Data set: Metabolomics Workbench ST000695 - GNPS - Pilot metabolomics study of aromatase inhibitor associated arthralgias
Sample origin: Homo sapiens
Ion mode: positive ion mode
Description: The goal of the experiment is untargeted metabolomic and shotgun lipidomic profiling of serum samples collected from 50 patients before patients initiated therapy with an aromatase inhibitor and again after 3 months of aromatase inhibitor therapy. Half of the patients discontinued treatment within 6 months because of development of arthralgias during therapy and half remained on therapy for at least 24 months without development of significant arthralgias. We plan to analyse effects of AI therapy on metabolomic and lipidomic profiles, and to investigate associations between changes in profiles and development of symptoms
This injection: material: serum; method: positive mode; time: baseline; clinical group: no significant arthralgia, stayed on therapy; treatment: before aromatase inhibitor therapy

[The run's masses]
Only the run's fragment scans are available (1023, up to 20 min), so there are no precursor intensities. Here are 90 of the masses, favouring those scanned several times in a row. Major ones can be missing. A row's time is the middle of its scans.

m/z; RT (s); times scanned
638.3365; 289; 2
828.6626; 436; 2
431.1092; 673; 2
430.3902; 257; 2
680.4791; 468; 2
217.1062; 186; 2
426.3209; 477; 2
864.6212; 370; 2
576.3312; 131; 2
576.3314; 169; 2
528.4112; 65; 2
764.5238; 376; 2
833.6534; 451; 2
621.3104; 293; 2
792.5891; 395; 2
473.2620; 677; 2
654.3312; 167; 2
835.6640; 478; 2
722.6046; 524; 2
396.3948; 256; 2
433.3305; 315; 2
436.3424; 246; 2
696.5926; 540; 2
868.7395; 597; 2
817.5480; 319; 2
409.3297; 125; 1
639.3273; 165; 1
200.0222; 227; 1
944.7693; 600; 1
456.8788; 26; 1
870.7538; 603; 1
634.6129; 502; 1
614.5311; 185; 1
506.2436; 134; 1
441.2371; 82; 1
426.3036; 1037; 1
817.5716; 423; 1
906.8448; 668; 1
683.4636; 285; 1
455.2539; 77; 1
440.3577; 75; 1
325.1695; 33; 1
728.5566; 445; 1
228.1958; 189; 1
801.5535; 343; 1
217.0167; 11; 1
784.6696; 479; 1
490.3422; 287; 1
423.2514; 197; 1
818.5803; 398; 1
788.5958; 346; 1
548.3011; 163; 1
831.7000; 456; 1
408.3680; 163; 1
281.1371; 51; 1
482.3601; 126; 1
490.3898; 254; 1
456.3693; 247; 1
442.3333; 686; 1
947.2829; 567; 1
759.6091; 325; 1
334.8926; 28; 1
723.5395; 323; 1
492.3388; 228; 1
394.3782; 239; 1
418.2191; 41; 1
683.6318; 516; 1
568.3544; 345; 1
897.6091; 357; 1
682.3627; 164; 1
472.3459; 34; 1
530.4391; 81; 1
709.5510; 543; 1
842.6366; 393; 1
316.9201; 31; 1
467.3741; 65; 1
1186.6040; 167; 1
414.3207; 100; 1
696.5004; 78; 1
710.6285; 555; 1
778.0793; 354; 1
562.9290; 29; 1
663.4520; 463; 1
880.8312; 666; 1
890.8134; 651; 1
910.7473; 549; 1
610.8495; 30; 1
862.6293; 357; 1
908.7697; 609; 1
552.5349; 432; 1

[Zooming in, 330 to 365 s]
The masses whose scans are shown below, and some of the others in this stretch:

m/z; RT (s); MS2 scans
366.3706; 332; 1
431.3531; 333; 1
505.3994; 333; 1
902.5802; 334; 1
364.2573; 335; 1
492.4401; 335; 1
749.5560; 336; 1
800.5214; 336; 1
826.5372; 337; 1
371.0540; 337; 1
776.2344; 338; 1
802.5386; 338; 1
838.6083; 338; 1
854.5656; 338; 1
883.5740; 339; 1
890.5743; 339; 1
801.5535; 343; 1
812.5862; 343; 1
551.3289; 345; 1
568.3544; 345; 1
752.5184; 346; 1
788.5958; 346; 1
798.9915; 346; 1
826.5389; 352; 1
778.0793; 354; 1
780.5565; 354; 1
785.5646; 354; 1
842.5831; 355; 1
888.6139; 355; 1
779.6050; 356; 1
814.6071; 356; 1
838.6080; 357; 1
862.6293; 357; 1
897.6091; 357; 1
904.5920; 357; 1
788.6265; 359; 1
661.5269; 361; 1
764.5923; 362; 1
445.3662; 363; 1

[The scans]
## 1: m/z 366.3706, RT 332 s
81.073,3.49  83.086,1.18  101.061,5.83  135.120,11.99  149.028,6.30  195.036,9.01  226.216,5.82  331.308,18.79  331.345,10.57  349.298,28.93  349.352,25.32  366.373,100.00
Ion formula probably C24H48NO+. A better scan would help confirm this.

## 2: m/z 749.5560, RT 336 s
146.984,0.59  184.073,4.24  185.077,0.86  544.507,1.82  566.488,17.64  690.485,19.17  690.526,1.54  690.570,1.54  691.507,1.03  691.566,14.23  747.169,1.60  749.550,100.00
Neutral losses: C3H9N to 690.485. Tentative formulas, best first: C41H79N2NaO6P+, score 0.14.

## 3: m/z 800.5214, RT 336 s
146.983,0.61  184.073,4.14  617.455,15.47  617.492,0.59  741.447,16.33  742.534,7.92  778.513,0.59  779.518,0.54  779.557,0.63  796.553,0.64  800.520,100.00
Tentatively the lipid PC 36:6 (C44H76NO8P, [M+Na]+). A better scan would help confirm this.
Peaks:
- 741.447 = C41H67NaO8P+
- 800.520 = C44H76NNaO8P+ (precursor)

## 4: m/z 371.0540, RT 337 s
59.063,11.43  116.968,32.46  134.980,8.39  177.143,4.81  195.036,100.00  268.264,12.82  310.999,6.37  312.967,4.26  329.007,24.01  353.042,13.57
Likely metal adduct ion.

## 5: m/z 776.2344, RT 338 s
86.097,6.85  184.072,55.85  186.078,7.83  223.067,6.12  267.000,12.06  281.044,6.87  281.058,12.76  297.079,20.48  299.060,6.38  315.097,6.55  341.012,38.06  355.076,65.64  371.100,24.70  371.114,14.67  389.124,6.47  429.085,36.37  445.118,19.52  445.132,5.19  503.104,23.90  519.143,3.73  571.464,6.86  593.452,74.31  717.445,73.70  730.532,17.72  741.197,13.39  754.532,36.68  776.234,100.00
Likely siloxane background ion. A better scan would help confirm this.

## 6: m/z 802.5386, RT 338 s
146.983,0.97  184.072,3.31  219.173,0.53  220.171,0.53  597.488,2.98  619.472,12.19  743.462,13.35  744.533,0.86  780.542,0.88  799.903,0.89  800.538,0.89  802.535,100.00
Probably PC 36:5, C44H78NO8P, as [M+Na]+.
Peaks:
- 146.983 = C2H5NaO4P+
- 743.462 = C41H69NaO8P+
- 802.535 = C44H78NNaO8P+ (precursor)

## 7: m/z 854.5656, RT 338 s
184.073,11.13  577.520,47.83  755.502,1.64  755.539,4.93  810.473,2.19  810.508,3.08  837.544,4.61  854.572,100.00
Ion formula probably C43H85NO13P+.
Peaks:
- 184.073 = C5H15NO4P+
- 577.520 = C37H69O4+
- 810.508 = C40H77NO13P+
- 837.544 = C43H82O13P+
- 854.572 = C43H85NO13P+ (precursor)

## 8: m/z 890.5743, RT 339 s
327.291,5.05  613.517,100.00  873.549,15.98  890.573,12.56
Likely formula C46H81O13P ([M+NH4]+, ion C46H85NO13P+).
Peaks:
- 327.291 = C20H39O3+
- 613.517 = C40H69O4+
- 873.549 = C46H82O13P+
- 890.573 = C46H85NO13P+ (precursor)

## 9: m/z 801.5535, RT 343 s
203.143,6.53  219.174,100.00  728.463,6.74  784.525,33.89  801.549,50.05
Tentatively Irganox 3114, CC(C)(C)c1cc(Cn2c(=O)n(Cc3cc(C(C)(C)C)c(O)c(C(C)(C)C)c3)c(=O)n(Cc3cc(C(C)(C)C)c(O)c(C(C)(C)C)c3)c2=O)cc(C(C)(C)C)c1O (C48H69N3O6, [M+NH4]+).
Candidates for C48H69N3O6 [M+NH4]+, with the chance of each:
- Irganox 3114, CC(C)(C)c1cc(Cn2c(=O)n(Cc3cc(C(C)(C)C)c(O)c(C(C)(C)C)c3)c(=O)n(Cc3cc(C(C)(C)C)c(O)c(C(C)(C)C)c3)c2=O)cc(C(C)(C)C)c1O 66%
- none of these 34%
Peaks:
- 203.143 = C14H19O+
- 219.174 = C15H23O+
- 728.463 = C44H62N3O6+
- 784.525 = C48H70N3O6+
- 801.549 = C48H73N4O6+ (precursor)

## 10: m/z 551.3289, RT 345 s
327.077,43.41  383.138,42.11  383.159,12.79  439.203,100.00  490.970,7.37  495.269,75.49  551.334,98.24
Tentatively bis(2,4-ditert-butylphenyl) phenyl phosphate, CC(C)(C)c1ccc(OP(=O)(Oc2ccccc2)Oc2ccc(C(C)(C)C)cc2C(C)(C)C)c(C(C)(C)C)c1 (C34H47O4P, [M+H]+).
Candidates for C34H47O4P [M+H]+, with the chance of each:
- bis(2,4-ditert-butylphenyl) phenyl phosphate, CC(C)(C)c1ccc(OP(=O)(Oc2ccccc2)Oc2ccc(C(C)(C)C)cc2C(C)(C)C)c(C(C)(C)C)c1 55%
- none of these 45%
Peaks:
- 327.077 = C18H16O4P+
- 439.203 = C26H32O4P+
- 495.269 = C30H40O4P+
- 551.334 = C34H48O4P+ (precursor)

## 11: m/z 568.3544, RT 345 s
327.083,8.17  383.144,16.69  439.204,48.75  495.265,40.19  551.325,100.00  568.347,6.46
Elutes with scan 10, and the two masses fit one molecule, C34H47O4P, as [M+H]+ there and [M+NH4]+ here. The ion is then C34H51NO4P+.
Candidates for C34H47O4P [M+NH4]+, with the chance of each:
- bis(2,4-ditert-butylphenyl) phenyl phosphate, CC(C)(C)c1ccc(OP(=O)(Oc2ccccc2)Oc2ccc(C(C)(C)C)cc2C(C)(C)C)c(C(C)(C)C)c1 22%
- CC(C)(C)c1ccc(OP(=O)(Oc2ccc(C(C)(C)C)cc2)Oc2ccc(C(C)(C)C)cc2C(C)(C)C)cc1 (in silico) 12%
- none of these 66%
Peaks:
- 383.144 = C22H24O4P+
- 439.204 = C26H32O4P+
- 495.265 = C30H40O4P+
- 551.325 = C34H48O4P+

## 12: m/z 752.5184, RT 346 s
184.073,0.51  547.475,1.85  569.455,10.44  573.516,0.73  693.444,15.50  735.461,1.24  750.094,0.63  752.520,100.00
Likely formula C40H76NO8P ([M+Na]+, ion C40H76NNaO8P+). Likely class: Glycerophospholipids.
Peaks:
- 693.444 = C37H67NaO8P+
- 752.520 = C40H76NNaO8P+ (precursor)

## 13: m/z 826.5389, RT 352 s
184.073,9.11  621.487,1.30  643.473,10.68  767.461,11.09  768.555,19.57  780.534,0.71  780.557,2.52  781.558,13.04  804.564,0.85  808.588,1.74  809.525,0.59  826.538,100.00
Composition C46H78NNaO8P+; not identified further.

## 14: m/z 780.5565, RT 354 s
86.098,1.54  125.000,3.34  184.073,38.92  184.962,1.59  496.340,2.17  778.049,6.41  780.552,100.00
[M+H]+ of PC 36:5, C44H78NO8P (rule-based lipid annotation). Sum composition; the individual chains are not resolved.
Peaks:
- 125.000 = C2H6O4P+
- 184.073 = C5H15NO4P+
- 496.340 = C24H51NO7P+
- 780.552 = C44H79NO8P+ (precursor)

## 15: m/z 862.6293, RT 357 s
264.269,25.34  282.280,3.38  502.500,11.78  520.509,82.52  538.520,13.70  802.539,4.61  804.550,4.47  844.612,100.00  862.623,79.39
Tentatively the lipid Hex2Cer 34:1;O2 (C46H87NO13, [M+H]+).
Peaks:
- 264.269 = C18H34N+
- 502.500 = C34H64NO+
- 520.509 = C34H66NO2+
- 538.520 = C34H68NO3+
- 804.550 = C42H78NO13+
- 844.612 = C46H86NO12+
- 862.623 = C46H88NO13+ (precursor)

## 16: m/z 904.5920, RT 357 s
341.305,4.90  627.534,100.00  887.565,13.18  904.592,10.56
Likely formula C47H83O13P ([M+NH4]+, ion C47H87NO13P+). Likely class: Glycerophospholipids.
Peaks:
- 341.305 = C21H41O3+
- 627.534 = C41H71O4+
- 887.565 = C47H84O13P+
- 904.592 = C47H87NO13P+ (precursor)

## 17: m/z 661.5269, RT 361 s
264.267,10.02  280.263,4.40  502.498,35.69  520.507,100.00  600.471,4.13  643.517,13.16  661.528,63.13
[M+H]+ of PE-Cer 34:1;O2, C36H73N2O6P.
Peaks:
- 264.267 = C18H34N+
- 280.263 = C18H34NO+
- 502.498 = C34H64NO+
- 520.507 = C34H66NO2+
- 643.517 = C36H72N2O5P+
- 661.528 = C36H74N2O6P+ (precursor)

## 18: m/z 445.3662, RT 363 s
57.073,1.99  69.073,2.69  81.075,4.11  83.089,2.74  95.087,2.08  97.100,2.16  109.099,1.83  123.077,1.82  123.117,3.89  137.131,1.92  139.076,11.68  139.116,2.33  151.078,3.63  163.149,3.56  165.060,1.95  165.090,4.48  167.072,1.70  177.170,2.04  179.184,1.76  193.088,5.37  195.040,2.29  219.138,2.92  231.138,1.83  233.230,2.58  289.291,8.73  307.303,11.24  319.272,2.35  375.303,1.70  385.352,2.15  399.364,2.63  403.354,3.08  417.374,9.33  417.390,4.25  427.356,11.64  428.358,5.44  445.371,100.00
Composition C29H49O3+; not identified further.

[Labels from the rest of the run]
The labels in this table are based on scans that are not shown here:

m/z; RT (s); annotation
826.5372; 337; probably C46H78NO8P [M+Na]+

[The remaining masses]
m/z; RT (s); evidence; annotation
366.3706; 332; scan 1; tentatively C24H48NO+
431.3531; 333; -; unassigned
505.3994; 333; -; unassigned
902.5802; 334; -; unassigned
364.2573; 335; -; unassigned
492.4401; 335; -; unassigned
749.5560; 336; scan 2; unassigned
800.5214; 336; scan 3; tentatively PC 36:6, C44H76NO8P [M+Na]+
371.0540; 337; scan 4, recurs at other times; probably a metal adduct ion (perhaps background, or a peak's tail)
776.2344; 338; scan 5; probably a siloxane background ion
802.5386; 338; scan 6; likely PC 36:5, C44H78NO8P [M+Na]+
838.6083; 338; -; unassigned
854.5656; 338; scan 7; tentatively C43H85NO13P+
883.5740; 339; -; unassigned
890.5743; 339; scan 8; probably C46H81O13P [M+NH4]+
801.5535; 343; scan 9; tentatively Irganox 3114, C48H69N3O6 [M+NH4]+, usually a lab contaminant
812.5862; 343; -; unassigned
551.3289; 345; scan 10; tentatively bis(2,4-ditert-butylphenyl) phenyl phosphate, C34H47O4P [M+H]+, usually a lab contaminant
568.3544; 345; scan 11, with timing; probably [M+NH4]+ of the molecule that gives 551.3289 (tentatively bis(2,4-ditert-butylphenyl) phenyl phosphate), usually a lab contaminant
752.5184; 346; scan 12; probably C40H76NO8P [M+Na]+
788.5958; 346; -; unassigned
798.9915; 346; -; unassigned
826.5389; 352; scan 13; probably C46H78NNaO8P+
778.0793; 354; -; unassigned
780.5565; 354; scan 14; PC 36:5, C44H78NO8P [M+H]+
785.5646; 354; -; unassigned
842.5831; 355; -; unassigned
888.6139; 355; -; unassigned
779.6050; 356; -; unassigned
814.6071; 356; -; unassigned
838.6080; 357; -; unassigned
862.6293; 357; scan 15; tentatively Hex2Cer 34:1;O2, C46H87NO13 [M+H]+
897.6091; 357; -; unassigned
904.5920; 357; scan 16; probably C47H83O13P [M+NH4]+
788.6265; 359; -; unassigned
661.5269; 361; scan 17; PE-Cer 34:1;O2, C36H73N2O6P [M+H]+
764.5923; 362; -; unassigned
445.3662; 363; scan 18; probably C29H49O3+

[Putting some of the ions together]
- At 345 s, 2 masses probably come from one molecule, tentatively bis(2,4-ditert-butylphenyl) phenyl phosphate (C34H47O4P), usually a lab contaminant: 551.3289 [M+H]+ and 568.3544 [M+NH4]+.